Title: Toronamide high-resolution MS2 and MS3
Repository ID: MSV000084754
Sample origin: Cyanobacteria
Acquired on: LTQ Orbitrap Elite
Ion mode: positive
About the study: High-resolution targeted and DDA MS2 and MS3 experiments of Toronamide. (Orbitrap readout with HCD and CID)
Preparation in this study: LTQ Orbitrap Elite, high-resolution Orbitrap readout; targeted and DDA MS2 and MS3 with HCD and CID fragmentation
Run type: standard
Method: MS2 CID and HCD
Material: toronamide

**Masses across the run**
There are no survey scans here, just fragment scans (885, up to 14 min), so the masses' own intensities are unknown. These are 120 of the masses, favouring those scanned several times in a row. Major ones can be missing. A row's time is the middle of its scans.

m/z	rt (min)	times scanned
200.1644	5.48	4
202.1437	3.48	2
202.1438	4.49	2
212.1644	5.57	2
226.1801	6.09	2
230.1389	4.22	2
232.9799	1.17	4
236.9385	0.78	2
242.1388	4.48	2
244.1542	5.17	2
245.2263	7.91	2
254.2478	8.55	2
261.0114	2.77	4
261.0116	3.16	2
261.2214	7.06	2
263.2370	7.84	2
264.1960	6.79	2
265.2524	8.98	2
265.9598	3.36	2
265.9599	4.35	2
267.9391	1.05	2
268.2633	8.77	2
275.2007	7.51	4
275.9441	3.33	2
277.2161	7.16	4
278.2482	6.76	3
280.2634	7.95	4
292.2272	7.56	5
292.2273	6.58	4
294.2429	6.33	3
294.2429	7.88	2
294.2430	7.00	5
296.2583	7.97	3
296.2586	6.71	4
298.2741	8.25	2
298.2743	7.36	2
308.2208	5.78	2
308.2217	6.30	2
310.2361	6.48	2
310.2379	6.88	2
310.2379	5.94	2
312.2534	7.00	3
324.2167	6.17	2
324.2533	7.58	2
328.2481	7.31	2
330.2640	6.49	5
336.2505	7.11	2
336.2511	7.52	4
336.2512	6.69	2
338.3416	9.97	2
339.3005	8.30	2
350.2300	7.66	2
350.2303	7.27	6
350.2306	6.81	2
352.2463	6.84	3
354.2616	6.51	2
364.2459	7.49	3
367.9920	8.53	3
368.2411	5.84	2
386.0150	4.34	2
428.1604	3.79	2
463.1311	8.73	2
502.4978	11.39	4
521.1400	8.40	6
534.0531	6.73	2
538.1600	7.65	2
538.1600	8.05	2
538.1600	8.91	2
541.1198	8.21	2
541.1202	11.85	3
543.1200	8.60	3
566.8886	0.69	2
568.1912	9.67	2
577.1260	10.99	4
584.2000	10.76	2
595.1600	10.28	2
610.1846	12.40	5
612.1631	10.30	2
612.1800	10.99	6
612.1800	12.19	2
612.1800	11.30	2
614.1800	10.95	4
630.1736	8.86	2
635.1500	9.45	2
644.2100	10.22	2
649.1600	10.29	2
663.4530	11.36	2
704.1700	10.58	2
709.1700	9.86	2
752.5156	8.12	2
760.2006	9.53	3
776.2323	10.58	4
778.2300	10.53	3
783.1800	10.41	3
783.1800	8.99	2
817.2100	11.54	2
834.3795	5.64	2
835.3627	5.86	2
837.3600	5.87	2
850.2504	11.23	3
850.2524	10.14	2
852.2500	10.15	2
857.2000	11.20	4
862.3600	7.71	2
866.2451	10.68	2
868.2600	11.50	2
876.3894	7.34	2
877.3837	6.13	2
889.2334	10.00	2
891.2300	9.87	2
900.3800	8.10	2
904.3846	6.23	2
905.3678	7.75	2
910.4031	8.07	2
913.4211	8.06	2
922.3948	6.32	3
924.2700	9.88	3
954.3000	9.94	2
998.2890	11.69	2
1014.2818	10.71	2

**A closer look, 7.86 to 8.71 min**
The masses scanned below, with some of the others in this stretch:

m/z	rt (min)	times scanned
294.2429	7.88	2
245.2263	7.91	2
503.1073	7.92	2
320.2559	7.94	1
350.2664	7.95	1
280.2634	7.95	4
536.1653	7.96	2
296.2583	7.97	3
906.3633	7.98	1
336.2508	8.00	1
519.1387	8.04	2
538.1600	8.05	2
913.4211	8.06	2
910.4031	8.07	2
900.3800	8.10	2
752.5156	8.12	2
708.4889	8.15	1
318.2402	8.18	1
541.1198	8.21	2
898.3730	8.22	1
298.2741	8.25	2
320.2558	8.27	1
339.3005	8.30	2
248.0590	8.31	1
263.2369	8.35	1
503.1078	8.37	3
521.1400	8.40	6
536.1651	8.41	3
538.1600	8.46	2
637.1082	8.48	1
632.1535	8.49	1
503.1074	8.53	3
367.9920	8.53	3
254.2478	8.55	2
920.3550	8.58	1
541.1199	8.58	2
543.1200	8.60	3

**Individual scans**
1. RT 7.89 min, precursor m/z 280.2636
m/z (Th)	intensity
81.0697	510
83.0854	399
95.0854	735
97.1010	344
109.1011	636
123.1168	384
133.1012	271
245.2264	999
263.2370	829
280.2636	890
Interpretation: Probably FA 18:2 amide, C18H33NO, as [M+H]+. Estimated probability 0.78.
Peaks:
- 280.2636 C18H34NO+ precursor
- 263.2370 C18H31O+
- 245.2264 C18H29+
- 133.1012 C10H13+
- 123.1168 C9H15+
- 109.1011 C8H13+
- 97.1010 C7H13+
- 95.0854 C7H11+
- 83.0854 C6H11+
- 81.0697 C6H9+

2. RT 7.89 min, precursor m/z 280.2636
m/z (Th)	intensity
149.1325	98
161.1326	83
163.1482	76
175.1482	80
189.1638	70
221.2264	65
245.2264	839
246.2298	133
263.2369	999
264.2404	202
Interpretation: Ion formula C18H34NO+; adduct and structure open. Estimated probability 1.00.
Peaks:
- 263.2369 C18H31O+
- 245.2264 C18H29+
- 221.2264 C16H29+
- 163.1482 C12H19+
- 149.1325 C11H17+

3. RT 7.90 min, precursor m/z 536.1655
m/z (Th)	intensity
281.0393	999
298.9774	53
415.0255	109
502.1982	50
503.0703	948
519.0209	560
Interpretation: Likely siloxane background ion. A better scan would help confirm this. Estimated probability 0.93.

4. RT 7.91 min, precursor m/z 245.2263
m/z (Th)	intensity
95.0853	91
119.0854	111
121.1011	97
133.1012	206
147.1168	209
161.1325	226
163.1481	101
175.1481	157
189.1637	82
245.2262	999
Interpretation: Ion formula C18H29+; adduct and structure open. Possibly formed in the source. Estimated probability 1.00.
Peaks:
- 245.2262 C18H29+ precursor
- 189.1637 C14H21+
- 175.1481 C13H19+
- 163.1481 C12H19+
- 161.1325 C12H17+
- 147.1168 C11H15+
- 133.1012 C10H13+
- 121.1011 C9H13+
- 119.0854 C9H11+
- 95.0853 C7H11+

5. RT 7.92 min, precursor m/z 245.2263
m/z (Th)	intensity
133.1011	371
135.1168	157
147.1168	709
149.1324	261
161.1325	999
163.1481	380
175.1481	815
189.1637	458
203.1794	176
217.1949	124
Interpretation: Ion formula C18H29+; adduct and structure open. Possibly formed in the source. Estimated probability 1.00.
Peaks:
- 217.1949 C16H25+
- 203.1794 C15H23+
- 189.1637 C14H21+
- 175.1481 C13H19+
- 163.1481 C12H19+
- 161.1325 C12H17+
- 149.1324 C11H17+
- 147.1168 C11H15+
- 135.1168 C10H15+
- 133.1011 C10H13+

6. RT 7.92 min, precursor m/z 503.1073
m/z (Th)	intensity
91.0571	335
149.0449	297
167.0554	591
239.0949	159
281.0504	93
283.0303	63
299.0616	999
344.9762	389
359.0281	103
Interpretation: Likely siloxane background ion. Estimated probability 0.95.

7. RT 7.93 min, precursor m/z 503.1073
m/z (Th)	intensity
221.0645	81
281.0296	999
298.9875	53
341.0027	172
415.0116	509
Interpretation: Likely siloxane background ion. A better scan would help confirm this. Estimated probability 0.93.

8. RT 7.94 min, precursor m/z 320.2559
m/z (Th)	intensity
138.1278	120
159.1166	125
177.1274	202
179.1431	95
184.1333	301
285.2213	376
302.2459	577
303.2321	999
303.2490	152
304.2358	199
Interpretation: Tentative composition C20H34NO2+. Estimated probability 0.80.
Peaks:
- 303.2321 C20H31O2+
- 285.2213 C20H29O+
- 184.1333 C10H18NO2+
- 179.1431 C12H19O+
- 177.1274 C12H17O+
- 159.1166 C12H15+

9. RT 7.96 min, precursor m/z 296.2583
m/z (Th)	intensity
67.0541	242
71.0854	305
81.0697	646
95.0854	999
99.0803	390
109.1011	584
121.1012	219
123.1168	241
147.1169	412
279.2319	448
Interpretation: Ion formula C18H34NO2+; adduct and structure open. Estimated probability 1.00.
Peaks:
- 279.2319 C18H31O2+
- 147.1169 C11H15+
- 123.1168 C9H15+
- 121.1012 C9H13+
- 109.1011 C8H13+
- 99.0803 C6H11O+
- 95.0854 C7H11+
- 81.0697 C6H9+
- 71.0854 C5H11+
- 67.0541 C5H7+

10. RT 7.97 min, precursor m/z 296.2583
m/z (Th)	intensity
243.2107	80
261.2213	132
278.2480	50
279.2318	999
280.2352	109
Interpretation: Ion formula C18H34NO2+; adduct and structure open. Estimated probability 0.99.
Peaks:
- 279.2318 C18H31O2+
- 278.2480 C18H32NO+
- 261.2213 C18H29O+
- 243.2107 C18H27+

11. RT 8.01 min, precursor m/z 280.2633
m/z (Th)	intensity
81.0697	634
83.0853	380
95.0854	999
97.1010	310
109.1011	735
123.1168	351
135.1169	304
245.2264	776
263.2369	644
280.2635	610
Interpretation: Tentatively the lipid FA 18:2 amide (C18H33NO, [M+H]+). Estimated probability 0.68.
Peaks:
- 280.2635 C18H34NO+ precursor
- 263.2369 C18H31O+
- 245.2264 C18H29+
- 135.1169 C10H15+
- 123.1168 C9H15+
- 109.1011 C8H13+
- 97.1010 C7H13+
- 95.0854 C7H11+
- 83.0853 C6H11+
- 81.0697 C6H9+

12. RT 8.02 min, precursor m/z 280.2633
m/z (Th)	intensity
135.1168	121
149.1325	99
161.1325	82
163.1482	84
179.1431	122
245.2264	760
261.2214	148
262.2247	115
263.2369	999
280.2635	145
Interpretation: Ion formula C18H34NO+; adduct and structure open. Estimated probability 0.99.
Peaks:
- 280.2635 C18H34NO+ precursor
- 263.2369 C18H31O+
- 245.2264 C18H29+
- 179.1431 C12H19O+
- 163.1482 C12H19+
- 149.1325 C11H17+
- 135.1168 C10H15+

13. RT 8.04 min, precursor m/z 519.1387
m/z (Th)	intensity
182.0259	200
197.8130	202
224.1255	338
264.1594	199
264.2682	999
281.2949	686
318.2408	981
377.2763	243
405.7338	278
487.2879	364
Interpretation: Likely siloxane background ion. A better scan would help confirm this. Estimated probability 0.93.

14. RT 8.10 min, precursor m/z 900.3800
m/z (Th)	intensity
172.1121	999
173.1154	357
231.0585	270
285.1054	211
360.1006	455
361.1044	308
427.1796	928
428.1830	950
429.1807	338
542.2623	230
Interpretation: By mass alone: 172.1121 C12H14N+. Formula: undetermined. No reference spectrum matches.

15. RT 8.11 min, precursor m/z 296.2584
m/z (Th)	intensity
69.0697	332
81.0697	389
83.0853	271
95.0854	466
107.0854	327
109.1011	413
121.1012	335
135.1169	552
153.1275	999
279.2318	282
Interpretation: Ion formula C18H34NO2+; adduct and structure open. Estimated probability 0.98.
Peaks:
- 279.2318 C18H31O2+
- 153.1275 C10H17O+
- 135.1169 C10H15+
- 121.1012 C9H13+
- 109.1011 C8H13+
- 107.0854 C8H11+
- 95.0854 C7H11+
- 83.0853 C6H11+
- 81.0697 C6H9+
- 69.0697 C5H9+

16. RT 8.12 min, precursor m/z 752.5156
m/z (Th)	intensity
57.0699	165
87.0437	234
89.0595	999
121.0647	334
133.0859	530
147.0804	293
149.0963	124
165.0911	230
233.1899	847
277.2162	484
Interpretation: [M+NH4]+ of C38H70O13, probably CC(C)(C)CC(C)(C)c1ccc(OCCOCCOCCOCCOCCOCCOCCOCCOCCOCCOCCOCCO)cc1. Estimated probability 0.72. Class: Benzene and substituted derivatives.
Peaks:
- 277.2162 C18H29O2+
- 233.1899 C16H25O+
- 165.0911 C10H13O2+
- 149.0963 C10H13O+
- 147.0804 C10H11O+
- 133.0859 C6H13O3+
- 121.0647 C8H9O+
- 89.0595 C4H9O2+
- 87.0437 C4H7O2+
- 57.0699 C4H9+
Structure candidates for C38H70O13 [M+NH4]+, most likely first:
- 72% CC(C)(C)CC(C)(C)c1ccc(OCCOCCOCCOCCOCCOCCOCCOCCOCCOCCOCCOCCO)cc1
- 4% CCCCCCCCc1ccc(OCCOCCOCCOCCOCCOCCOCCOCCOCCOCCOCCOCCO)cc1
- 24% something else

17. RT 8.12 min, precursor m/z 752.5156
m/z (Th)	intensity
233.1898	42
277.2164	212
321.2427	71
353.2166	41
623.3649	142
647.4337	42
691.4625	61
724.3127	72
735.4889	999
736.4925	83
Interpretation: Likely formula C38H70O13 ([M+NH4]+, ion C38H74NO13+). Estimated probability 0.89.
Peaks:
- 735.4889 C38H71O13+
- 691.4625 C36H67O12+
- 647.4337 C34H63O11+
- 353.2166 C16H33O8+
- 321.2427 C20H33O3+
- 277.2164 C18H29O2+
- 233.1898 C16H25O+
Structure candidates for C38H70O13 [M+NH4]+, most likely first:
- 48% CC(C)(C)CC(C)(C)c1ccc(OCCOCCOCCOCCOCCOCCOCCOCCOCCOCCOCCOCCO)cc1
- 7% CCCCCCCCc1ccc(OCCOCCOCCOCCOCCOCCOCCOCCOCCOCCOCCOCCO)cc1
- 45% something else

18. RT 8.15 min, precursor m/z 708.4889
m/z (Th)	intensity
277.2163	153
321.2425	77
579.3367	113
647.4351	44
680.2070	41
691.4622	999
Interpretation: Tentative composition C36H70NO12+. This spectrum alone may not be enough to confirm it. Estimated probability 0.72.
Peaks:
- 691.4622 C36H67O12+
- 647.4351 C34H63O11+
- 579.3367 C28H51O12+
- 321.2425 C20H33O3+
- 277.2163 C18H29O2+
Structure candidates for C36H66O12 [M+NH4]+, most likely first:
- 21% Octoxynol-11, CC(C)(C)CC(C)(C)c1ccc(OCCOCCOCCOCCOCCOCCOCCOCCOCCOCCOCCO)cc1
- 18% CCCCCCCCc1ccc(OCCOCCOCCOCCOCCOCCOCCOCCOCCOCCOCCO)cc1
- 61% something else

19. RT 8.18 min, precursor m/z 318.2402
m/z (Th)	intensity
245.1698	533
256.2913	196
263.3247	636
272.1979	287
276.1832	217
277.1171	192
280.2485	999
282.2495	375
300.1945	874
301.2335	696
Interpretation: Ion formula C18H33NNaO2+; adduct and structure open. This ion alone may not settle the call.

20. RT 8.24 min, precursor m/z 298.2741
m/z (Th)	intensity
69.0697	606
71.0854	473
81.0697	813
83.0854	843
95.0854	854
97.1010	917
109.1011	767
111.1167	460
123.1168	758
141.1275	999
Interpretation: Ion formula C18H36NO2+; adduct and structure open. Estimated probability 1.00.
Peaks:
- 141.1275 C9H17O+
- 123.1168 C9H15+
- 111.1167 C8H15+
- 109.1011 C8H13+
- 97.1010 C7H13+
- 95.0854 C7H11+
- 83.0854 C6H11+
- 81.0697 C6H9+
- 71.0854 C5H11+
- 69.0697 C5H9+

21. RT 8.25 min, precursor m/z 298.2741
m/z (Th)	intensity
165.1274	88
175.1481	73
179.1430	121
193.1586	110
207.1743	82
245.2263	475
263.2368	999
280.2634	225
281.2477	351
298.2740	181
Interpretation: Ion formula C18H36NO2+; adduct and structure open. Estimated probability 1.00. Class: Fatty Acyls.
Peaks:
- 298.2740 C18H36NO2+ precursor
- 281.2477 C18H33O2+
- 280.2634 C18H34NO+
- 263.2368 C18H31O+
- 245.2263 C18H29+
Structure candidates for C18H35NO2 [M+H]+, most likely first:
- 13% CCCCCCCCCC(=O)CCCCCCCC(N)=O (in silico)
- 3% 10-oxooctadecanamide, CCCCCCCCC(=O)CCCCCCCCC(N)=O
- 84% something else

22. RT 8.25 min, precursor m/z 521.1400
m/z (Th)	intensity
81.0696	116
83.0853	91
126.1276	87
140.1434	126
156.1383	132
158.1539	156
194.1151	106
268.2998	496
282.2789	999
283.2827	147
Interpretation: By mass alone: 158.1539 C9H20NO+, 156.1383 C9H18NO+, 140.1434 C9H18N+, 126.1276 C8H16N+, 83.0853 C6H11+, 81.0696 C6H9+. Formula: undetermined. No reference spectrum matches.

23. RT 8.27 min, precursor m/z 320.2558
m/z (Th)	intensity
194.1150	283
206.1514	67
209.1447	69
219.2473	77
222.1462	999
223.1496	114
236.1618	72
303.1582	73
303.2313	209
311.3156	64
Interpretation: Ion formula C18H35NNaO2+; adduct and structure open. This ion alone may not settle the call. Estimated probability 0.98.
Peaks:
- 236.1618 C12H23NNaO2+
- 222.1462 C11H21NNaO2+
- 206.1514 C11H21NNaO+
- 194.1150 C9H17NNaO2+

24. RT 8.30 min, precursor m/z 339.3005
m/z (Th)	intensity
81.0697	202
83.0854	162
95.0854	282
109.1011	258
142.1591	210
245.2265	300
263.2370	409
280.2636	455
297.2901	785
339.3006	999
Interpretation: Ion formula C20H39N2O2+; adduct and structure open. Estimated probability 0.93.
Peaks:
- 339.3006 C20H39N2O2+ precursor
- 297.2901 C18H37N2O+
- 280.2636 C18H34NO+
- 263.2370 C18H31O+
- 245.2265 C18H29+
- 142.1591 C9H20N+
- 109.1011 C8H13+
- 95.0854 C7H11+
- 83.0854 C6H11+
- 81.0697 C6H9+

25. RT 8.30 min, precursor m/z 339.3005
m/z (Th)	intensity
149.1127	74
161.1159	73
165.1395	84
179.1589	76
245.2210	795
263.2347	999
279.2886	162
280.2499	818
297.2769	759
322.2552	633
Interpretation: Ion formula C20H39N2O2+; adduct and structure open. A better scan would help confirm this.

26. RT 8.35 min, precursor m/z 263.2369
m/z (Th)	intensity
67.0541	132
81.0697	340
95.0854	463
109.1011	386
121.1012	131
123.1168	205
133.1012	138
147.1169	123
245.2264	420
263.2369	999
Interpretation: Ion formula C18H31O+; adduct and structure open. Estimated probability 1.00. Class: Fatty Acyls.
Peaks:
- 263.2369 C18H31O+ precursor
- 245.2264 C18H29+
- 147.1169 C11H15+
- 133.1012 C10H13+
- 123.1168 C9H15+
- 121.1012 C9H13+
- 109.1011 C8H13+
- 95.0854 C7H11+
- 81.0697 C6H9+
- 67.0541 C5H7+

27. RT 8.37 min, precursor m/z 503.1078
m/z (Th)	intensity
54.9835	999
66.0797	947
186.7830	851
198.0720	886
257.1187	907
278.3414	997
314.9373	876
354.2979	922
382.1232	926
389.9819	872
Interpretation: Likely siloxane background ion. A better scan would help confirm this. Estimated probability 0.93.

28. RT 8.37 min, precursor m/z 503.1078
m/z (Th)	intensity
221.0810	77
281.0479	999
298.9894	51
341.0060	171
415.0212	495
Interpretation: Likely siloxane background ion. A better scan would help confirm this. Estimated probability 0.93.

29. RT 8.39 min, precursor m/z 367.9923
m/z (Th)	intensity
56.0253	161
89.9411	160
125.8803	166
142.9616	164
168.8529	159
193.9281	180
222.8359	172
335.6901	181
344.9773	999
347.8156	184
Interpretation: Likely inorganic or metal-containing ion. Estimated probability 0.65.

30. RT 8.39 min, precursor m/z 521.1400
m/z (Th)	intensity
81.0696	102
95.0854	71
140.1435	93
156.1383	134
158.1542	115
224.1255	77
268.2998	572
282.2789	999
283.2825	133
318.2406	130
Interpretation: By mass alone: 158.1542 C9H20NO+, 156.1383 C9H18NO+, 140.1435 C9H18N+, 95.0854 C7H11+, 81.0696 C6H9+. Formula: undetermined. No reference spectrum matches.

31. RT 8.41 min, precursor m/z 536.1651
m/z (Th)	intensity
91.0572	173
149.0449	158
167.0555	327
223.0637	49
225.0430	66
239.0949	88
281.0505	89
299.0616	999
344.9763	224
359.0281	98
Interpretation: Likely siloxane background ion. Estimated probability 0.95.

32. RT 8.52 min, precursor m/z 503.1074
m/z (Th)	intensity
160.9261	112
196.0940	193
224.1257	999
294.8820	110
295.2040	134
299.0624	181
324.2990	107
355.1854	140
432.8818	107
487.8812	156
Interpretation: Likely siloxane background ion. A better scan would help confirm this. Estimated probability 0.93.

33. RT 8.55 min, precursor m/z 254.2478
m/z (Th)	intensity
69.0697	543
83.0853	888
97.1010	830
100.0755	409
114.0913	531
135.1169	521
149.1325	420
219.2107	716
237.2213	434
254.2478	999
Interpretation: Likely formula C16H31NO ([M+H]+, ion C16H32NO+). Estimated probability 0.75.
Peaks:
- 254.2478 C16H32NO+ precursor
- 237.2213 C16H29O+
- 219.2107 C16H27+
- 135.1169 C10H15+
- 114.0913 C6H12NO+
- 100.0755 C5H10NO+
- 97.1010 C7H13+
- 83.0853 C6H11+
- 69.0697 C5H9+

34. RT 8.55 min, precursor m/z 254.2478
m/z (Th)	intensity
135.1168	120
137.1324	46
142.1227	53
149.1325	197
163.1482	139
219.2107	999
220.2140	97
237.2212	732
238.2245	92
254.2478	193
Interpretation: Ion formula C16H32NO+; adduct and structure open. Estimated probability 1.00. Class: Fatty Acyls.
Peaks:
- 254.2478 C16H32NO+ precursor
- 237.2212 C16H29O+
- 219.2107 C16H27+
- 142.1227 C8H16NO+
- 137.1324 C10H17+
- 135.1168 C10H15+

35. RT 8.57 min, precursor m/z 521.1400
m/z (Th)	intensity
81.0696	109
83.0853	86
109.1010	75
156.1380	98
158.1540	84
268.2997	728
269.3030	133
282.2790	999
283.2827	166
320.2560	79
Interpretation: By mass alone: 158.1540 C9H20NO+, 156.1380 C9H18NO+, 109.1010 C8H13+, 83.0853 C6H11+, 81.0696 C6H9+. Formula: undetermined. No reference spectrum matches.

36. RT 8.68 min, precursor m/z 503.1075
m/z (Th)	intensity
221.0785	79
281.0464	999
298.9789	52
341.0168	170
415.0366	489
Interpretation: Likely siloxane background ion. Estimated probability 0.95.

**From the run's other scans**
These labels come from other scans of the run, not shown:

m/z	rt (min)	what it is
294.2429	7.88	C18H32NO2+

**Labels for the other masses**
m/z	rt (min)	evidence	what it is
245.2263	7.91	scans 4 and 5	C18H29+
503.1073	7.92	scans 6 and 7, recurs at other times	probably a siloxane background ion (perhaps background, or a peak's tail)
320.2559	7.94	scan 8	tentatively C20H34NO2+
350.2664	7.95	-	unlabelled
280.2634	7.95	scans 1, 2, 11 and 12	likely FA 18:2 amide, C18H33NO [M+H]+
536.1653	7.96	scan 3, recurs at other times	probably a siloxane background ion (perhaps background, or a peak's tail)
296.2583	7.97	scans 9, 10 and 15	C18H34NO2+
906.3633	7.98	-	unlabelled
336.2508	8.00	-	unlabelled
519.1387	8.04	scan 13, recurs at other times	probably a siloxane background ion (perhaps background, or a peak's tail)
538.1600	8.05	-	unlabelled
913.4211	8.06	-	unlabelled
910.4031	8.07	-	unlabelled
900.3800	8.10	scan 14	unlabelled
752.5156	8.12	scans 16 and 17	likely CC(C)(C)CC(C)(C)c1ccc(OCCOCCOCCOCCOCCOCCOCCOCCOCCOCCOCCOCCO)cc1, C38H70O13 [M+NH4]+, usually a lab contaminant
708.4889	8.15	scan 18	tentatively C36H70NO12+
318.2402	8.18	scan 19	probably C18H33NNaO2+
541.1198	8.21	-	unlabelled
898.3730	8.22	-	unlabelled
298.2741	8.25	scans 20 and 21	C18H36NO2+
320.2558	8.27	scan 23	probably C18H35NNaO2+
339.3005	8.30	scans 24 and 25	C20H39N2O2+
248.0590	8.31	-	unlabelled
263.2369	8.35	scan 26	C18H31O+
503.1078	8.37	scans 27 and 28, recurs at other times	probably a siloxane background ion (perhaps background, or a peak's tail)
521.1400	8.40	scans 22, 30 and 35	unlabelled
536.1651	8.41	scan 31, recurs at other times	probably a siloxane background ion (perhaps background, or a peak's tail)
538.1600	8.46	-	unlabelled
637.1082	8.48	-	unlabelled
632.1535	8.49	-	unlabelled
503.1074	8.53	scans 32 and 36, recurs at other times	probably a siloxane background ion (perhaps background, or a peak's tail)
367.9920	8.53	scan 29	probably an inorganic or metal-containing ion
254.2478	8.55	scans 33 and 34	probably C16H31NO [M+H]+
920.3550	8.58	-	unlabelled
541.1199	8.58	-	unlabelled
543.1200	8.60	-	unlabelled